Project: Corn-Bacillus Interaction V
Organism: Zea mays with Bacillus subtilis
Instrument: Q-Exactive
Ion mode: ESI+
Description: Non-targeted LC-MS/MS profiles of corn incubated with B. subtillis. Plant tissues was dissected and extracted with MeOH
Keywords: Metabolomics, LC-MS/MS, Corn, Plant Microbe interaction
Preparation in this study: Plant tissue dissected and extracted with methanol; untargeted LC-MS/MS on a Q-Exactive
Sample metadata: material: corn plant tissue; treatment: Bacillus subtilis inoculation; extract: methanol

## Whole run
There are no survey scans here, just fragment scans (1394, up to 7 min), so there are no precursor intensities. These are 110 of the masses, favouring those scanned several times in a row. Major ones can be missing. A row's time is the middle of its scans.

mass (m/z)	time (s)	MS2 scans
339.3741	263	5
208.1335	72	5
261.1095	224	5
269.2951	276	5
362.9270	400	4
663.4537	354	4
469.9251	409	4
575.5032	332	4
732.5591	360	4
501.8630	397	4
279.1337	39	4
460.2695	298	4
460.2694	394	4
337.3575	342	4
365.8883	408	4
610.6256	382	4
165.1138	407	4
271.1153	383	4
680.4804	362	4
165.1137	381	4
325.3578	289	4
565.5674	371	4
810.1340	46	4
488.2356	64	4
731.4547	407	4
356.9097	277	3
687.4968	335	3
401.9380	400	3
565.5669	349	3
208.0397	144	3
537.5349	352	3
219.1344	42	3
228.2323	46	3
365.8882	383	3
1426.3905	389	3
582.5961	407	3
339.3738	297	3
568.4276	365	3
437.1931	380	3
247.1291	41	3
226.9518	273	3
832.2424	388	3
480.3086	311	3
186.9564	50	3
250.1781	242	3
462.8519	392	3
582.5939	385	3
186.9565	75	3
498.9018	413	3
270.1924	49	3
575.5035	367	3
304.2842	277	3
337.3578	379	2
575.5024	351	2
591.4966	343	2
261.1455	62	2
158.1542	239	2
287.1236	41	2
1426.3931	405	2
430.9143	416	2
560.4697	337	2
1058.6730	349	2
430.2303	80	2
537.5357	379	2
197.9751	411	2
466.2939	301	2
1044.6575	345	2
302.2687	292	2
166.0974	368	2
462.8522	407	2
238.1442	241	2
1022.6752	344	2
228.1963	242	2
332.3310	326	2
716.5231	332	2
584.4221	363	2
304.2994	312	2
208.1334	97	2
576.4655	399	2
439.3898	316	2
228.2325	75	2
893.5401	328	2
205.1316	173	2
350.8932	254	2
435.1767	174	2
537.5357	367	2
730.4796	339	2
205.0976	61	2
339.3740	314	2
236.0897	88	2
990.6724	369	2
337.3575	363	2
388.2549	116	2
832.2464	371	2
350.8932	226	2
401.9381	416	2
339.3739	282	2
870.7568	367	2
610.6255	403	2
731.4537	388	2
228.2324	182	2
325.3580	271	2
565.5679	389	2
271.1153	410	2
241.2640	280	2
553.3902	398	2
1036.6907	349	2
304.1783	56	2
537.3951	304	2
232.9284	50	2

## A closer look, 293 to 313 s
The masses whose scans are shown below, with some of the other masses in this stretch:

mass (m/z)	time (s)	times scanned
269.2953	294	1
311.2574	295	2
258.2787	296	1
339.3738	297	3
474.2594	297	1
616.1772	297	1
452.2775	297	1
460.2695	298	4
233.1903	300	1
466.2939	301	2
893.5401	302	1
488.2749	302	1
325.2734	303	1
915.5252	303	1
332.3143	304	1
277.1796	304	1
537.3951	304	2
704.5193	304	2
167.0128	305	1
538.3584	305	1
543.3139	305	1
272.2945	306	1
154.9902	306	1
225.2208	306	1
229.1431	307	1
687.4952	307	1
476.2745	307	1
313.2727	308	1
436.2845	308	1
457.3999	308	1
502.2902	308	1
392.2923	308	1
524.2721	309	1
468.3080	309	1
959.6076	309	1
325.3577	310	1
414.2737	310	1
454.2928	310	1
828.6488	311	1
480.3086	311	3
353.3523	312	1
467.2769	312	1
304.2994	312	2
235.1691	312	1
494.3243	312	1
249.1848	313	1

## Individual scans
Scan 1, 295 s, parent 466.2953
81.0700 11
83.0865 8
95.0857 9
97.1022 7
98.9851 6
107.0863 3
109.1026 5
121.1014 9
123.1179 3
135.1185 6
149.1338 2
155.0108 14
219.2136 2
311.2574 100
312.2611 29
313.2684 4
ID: Fragments with one fitting formula: 121.1014 C9H13+, 95.0857 C7H11+, 81.0700 C6H9+.

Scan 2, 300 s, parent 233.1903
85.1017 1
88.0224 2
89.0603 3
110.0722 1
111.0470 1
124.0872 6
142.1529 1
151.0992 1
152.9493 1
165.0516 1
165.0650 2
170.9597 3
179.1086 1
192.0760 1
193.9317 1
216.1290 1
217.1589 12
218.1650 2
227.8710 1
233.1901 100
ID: Peaks explained: 217.1589 C15H21O+, 85.1017 C6H13+. Ion formula probably C16H25O+.

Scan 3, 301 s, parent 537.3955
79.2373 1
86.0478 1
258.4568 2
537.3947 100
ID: Ion formula probably C35H53O4+. A better scan would help confirm this.

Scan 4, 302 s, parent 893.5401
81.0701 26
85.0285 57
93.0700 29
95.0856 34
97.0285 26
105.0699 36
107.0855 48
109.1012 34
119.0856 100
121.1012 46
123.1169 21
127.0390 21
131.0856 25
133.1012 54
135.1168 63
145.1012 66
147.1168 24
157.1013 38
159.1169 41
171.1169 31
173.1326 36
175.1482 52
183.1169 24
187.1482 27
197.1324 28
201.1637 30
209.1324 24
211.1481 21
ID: Assigned ions: 175.1482 C13H19+, 145.1012 C11H13+, 135.1168 C10H15+, 133.1012 C10H13+, 119.0856 C9H11+, 85.0285 C4H5O2+. Ion formula probably C52H77O12+. (p = 0.70)

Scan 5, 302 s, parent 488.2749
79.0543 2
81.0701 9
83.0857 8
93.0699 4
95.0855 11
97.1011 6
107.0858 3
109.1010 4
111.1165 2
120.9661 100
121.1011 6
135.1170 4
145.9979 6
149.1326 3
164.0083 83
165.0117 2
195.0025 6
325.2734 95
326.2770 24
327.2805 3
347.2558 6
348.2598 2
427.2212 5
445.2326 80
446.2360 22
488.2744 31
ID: Fragment formulas: 445.2326 C20H39NaO7P+, 325.2734 C20H37O3+, 164.0083 C2H8NNaO4P+, 95.0855 C7H11+. Ion formula C22H44NNaO7P+; adduct and structure open. (p = 0.98) Likely class: Glycerophospholipids.

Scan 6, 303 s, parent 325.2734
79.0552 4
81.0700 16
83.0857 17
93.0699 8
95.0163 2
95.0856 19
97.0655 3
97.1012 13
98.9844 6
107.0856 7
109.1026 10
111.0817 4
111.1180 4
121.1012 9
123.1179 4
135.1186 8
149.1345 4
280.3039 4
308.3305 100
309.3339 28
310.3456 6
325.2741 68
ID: Ion formula probably C20H37O3+.

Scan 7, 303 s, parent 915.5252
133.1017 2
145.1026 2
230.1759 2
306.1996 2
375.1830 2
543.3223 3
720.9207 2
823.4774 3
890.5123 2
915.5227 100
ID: Ion C52H76NaO12+, likely [M+Na]+ of C52H76O12; structure open. This ion alone may not settle the call. (p = 0.82)

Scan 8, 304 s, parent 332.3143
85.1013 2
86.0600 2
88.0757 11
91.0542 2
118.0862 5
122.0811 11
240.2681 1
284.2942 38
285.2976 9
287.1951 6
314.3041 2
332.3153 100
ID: Fragment formulas: 284.2942 C18H38NO+, 122.0811 C4H12NO3+, 118.0862 C5H12NO2+, 88.0757 C4H10NO+. Ion C19H42NO3+, likely [M+H]+ of C19H41NO3; structure open. (p = 0.77).
Possible structures for C19H41NO3 [M+H]+ (probability): 0.20 CCCCCCCCCCCCCCC[N+]([O-])(CCO)CCO (in silico); 0.80 other

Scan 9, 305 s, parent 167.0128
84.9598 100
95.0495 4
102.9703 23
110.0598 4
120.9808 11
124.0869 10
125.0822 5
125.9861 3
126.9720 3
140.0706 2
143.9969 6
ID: Probably not a sample metabolite as such: calcium adduct ion, CaC5H7N2O2+. (p = 0.89)

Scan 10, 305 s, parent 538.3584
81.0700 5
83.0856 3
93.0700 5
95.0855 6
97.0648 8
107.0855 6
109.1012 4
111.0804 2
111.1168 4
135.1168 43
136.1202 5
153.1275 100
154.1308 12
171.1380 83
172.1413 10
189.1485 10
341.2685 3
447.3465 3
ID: Fragments: 189.1485 C10H21O3+, 171.1380 C10H19O2+, 153.1275 C10H17O+, 135.1168 C10H15+. Ion C26H52NO10+, likely [M+NH4]+ of C26H48O10; structure open. (p = 0.99)

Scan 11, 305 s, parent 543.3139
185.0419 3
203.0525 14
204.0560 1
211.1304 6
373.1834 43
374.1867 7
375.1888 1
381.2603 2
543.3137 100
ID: Comes out with scan 10, and together they fit one molecule, C26H48O10, as [M+NH4]+ there and [M+Na]+ here. The ion is then C26H48NaO10+.
Possible structures for C26H48O10 [M+Na]+ (probability): 0.18 CCCCCCCC(CC(=O)O)OC(=O)CC(CCCCCCC)OC1OC(CO)C(O)C(O)C1O (in silico); 0.82 other

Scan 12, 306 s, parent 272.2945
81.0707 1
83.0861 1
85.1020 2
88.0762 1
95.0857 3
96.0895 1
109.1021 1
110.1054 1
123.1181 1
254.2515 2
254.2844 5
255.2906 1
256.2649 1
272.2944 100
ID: Fragment formulas: 254.2844 C17H36N+, 109.1021 C8H13+, 95.0857 C7H11+, 88.0762 C4H10NO+, 85.1020 C6H13+, 81.0707 C6H9+. Ion C17H38NO+, likely [M+H]+ of C17H37NO; structure open. (p = 0.80)

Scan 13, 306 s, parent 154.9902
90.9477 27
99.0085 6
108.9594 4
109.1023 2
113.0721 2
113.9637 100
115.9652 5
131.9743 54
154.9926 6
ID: Reads as inorganic or metal-containing ion. (p = 0.80)

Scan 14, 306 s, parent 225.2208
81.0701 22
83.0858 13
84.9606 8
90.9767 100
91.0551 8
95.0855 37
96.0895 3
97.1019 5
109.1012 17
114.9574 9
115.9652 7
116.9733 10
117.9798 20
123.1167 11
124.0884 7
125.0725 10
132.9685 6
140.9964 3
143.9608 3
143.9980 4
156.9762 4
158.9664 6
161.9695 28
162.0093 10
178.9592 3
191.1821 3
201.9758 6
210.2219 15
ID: Ion formula probably C15H29O+. The call may need more than this one scan. Much of the strong signal is not assigned to this ion.

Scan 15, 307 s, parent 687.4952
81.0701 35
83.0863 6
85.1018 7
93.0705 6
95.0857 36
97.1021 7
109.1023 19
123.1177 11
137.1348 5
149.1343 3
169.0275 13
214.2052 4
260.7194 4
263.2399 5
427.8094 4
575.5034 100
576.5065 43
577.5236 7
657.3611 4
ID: Fragment formulas: 575.5034 C37H67O4+, 123.1177 C9H15+, 95.0857 C7H11+, 81.0701 C6H9+. Ion C38H72O8P+, likely [M+H]+ of C38H71O8P; structure open. (p = 0.98). Likely class: Glycerophospholipids.
Possible structures for C38H71O8P [M+H]+ (probability): 0.18 CCCCCC=CCC=CCCCCCCCC(=O)OC(COC(=O)CCCCCCCCCCCCCCC)COP(=O)(O)OC; 0.07 CCCCCC=CCC=CCCCCCCCCCC(=O)OC(COC(=O)CCCCCCCCCCCCC)COP(=O)(O)OC; 0.07 CCCCCCC=CCC=CCCCCCCCCCC(=O)OC(COC(=O)CCCCCCCCCCCC)COP(=O)(O)OC; 0.05 CCCCCC=CCC=CCCCCCCCCCCCC(=O)OC(COC(=O)CCCCCCCCCCC)COP(=O)(O)OC; 0.63 other

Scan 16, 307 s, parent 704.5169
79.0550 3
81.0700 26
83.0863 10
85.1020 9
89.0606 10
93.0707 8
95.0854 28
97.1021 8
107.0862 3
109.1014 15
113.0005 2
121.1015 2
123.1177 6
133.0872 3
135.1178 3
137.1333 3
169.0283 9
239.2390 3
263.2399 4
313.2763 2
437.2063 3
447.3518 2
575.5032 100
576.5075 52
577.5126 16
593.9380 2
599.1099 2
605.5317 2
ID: Fragments with one fitting formula: 109.1014 C8H13+, 95.0854 C7H11+, 85.1020 C6H13+, 83.0863 C6H11+, 81.0700 C6H9+.

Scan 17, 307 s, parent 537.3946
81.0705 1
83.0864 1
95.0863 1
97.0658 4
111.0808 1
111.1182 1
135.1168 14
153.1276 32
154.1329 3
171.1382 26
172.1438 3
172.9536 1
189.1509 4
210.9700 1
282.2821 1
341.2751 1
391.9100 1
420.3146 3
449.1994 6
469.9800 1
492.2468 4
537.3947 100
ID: Ion formula probably C35H53O4+. A better scan would help confirm this. (p = 0.73)

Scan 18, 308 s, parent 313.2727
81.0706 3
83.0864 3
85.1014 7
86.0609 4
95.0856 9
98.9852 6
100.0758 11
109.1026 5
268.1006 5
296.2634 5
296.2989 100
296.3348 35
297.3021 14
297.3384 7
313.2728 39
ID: Ion formula probably C19H37O3+. A better scan would help confirm this. Much of the strong signal is not assigned to this ion.

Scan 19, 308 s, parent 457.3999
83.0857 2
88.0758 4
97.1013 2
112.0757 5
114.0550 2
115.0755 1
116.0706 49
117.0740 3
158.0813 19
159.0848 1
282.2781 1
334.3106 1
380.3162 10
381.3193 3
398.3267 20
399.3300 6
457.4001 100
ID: Losses from the precursor: C3H9N to 398.3267. Fragments with one fitting formula: 158.0813 C7H12NO3+, 116.0706 C5H10NO2+, 112.0757 C6H10NO+, 88.0758 C4H10NO+. Formula candidates: C26H53N2O4+, score 0.24.

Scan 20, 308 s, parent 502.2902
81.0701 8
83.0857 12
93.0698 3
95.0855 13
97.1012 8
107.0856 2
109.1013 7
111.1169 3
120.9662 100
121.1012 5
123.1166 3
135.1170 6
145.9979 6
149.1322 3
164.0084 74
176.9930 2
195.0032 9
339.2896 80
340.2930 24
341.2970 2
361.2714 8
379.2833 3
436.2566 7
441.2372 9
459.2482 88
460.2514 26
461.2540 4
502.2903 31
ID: Assigned ions: 459.2482 C21H41NaO7P+, 339.2896 C21H39O3+, 164.0084 C2H8NNaO4P+, 95.0855 C7H11+. Ion formula C23H46NNaO7P+; adduct and structure open. (p = 1.00) Likely class: Glycerophospholipids.

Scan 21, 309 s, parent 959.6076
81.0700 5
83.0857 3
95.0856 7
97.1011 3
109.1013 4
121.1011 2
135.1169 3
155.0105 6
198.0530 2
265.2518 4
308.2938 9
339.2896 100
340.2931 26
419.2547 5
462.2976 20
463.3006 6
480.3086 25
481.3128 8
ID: Peaks explained: 480.3086 C23H47NO7P+, 462.2976 C23H45NO6P+, 339.2896 C21H39O3+, 308.2938 C20H38NO+. Ion formula probably C46H93N2O14P2+. (p = 0.78)

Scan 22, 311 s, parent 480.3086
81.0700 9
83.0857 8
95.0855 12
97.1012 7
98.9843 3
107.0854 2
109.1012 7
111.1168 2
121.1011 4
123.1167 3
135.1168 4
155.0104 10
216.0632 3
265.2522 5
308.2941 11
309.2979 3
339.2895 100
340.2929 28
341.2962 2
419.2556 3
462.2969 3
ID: Assigned ions: 339.2895 C21H39O3+, 308.2941 C20H38NO+, 95.0855 C7H11+. Fragments are those of a lysophosphatidylethanolamine. Mass fits LPE 18:1, C23H46NO7P, as [M+H]+.

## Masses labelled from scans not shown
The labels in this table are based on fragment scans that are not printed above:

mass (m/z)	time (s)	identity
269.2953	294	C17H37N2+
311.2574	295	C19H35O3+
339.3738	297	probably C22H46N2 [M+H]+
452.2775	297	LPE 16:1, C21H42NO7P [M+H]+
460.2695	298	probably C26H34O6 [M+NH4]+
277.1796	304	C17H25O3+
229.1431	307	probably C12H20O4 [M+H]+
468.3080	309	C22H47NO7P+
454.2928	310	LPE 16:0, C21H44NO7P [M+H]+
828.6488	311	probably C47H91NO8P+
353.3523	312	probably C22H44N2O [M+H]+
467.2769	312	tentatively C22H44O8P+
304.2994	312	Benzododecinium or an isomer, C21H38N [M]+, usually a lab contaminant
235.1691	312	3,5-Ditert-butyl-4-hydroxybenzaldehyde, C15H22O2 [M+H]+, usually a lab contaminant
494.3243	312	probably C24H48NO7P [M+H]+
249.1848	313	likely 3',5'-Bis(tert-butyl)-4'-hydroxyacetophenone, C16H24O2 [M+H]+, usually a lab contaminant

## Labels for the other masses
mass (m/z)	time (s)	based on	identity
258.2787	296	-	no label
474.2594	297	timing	probably [M+Na]+ of the molecule that gives 452.2775 (LPE 16:1)
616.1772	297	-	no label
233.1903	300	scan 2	tentatively C16H25O+
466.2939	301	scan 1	no label
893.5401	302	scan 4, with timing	probably [M+H]+ of the molecule that gives 915.5252 (C52H76O12)
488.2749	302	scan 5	C22H44NNaO7P+
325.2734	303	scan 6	tentatively C20H37O3+
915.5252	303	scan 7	probably C52H76O12 [M+Na]+
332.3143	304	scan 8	probably C19H41NO3 [M+H]+
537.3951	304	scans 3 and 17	tentatively C35H53O4+
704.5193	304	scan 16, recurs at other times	no label (perhaps background, or a peak's tail)
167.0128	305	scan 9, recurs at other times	probably a calcium adduct ion (perhaps background, or a peak's tail)
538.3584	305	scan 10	probably C26H48O10 [M+NH4]+
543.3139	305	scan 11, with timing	probably [M+Na]+ of the molecule that gives 538.3584 (C26H48O10)
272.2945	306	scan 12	probably C17H37NO [M+H]+
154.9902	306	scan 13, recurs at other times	probably an inorganic or metal-containing ion (perhaps background, or a peak's tail)
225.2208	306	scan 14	tentatively C15H29O+ (the spectrum may be mixed)
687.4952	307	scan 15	probably C38H71O8P [M+H]+
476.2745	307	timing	probably [M+Na]+ of the molecule that gives 454.2928 (LPE 16:0)
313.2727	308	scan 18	tentatively C19H37O3+ (the spectrum may be mixed)
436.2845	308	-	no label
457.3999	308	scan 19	no label
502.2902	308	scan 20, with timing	probably [M+Na]+ of the molecule that gives 480.3086 (LPE 18:1)
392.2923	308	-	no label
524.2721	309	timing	probably [M+2Na-H]+ of the molecule that gives 480.3086 (LPE 18:1)
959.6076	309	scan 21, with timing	probably [2M+H]+ of the molecule that gives 480.3086 (LPE 18:1)
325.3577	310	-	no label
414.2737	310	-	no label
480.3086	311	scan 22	LPE 18:1, C23H46NO7P [M+H]+

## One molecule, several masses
- At 297 s, 2 masses probably come from one molecule, LPE 16:1 (C21H42NO7P): 452.2775 [M+H]+ and 474.2594 [M+Na]+.
- At 303 s, 2 masses probably come from one molecule, C52H76O12: 915.5252 [M+Na]+ and 893.5401 [M+H]+.
- At 305 s, 2 masses probably come from one molecule, C26H48O10: 538.3584 [M+NH4]+ and 543.3139 [M+Na]+.
- At 310 s, 2 masses probably come from one molecule, LPE 16:0 (C21H44NO7P): 454.2928 [M+H]+ and 476.2745 [M+Na]+.
- At 311 s, 4 masses probably come from one molecule, LPE 18:1 (C23H46NO7P): 480.3086 [M+H]+, 502.2902 [M+Na]+, 524.2721 [M+2Na-H]+ and 959.6076 [2M+H]+.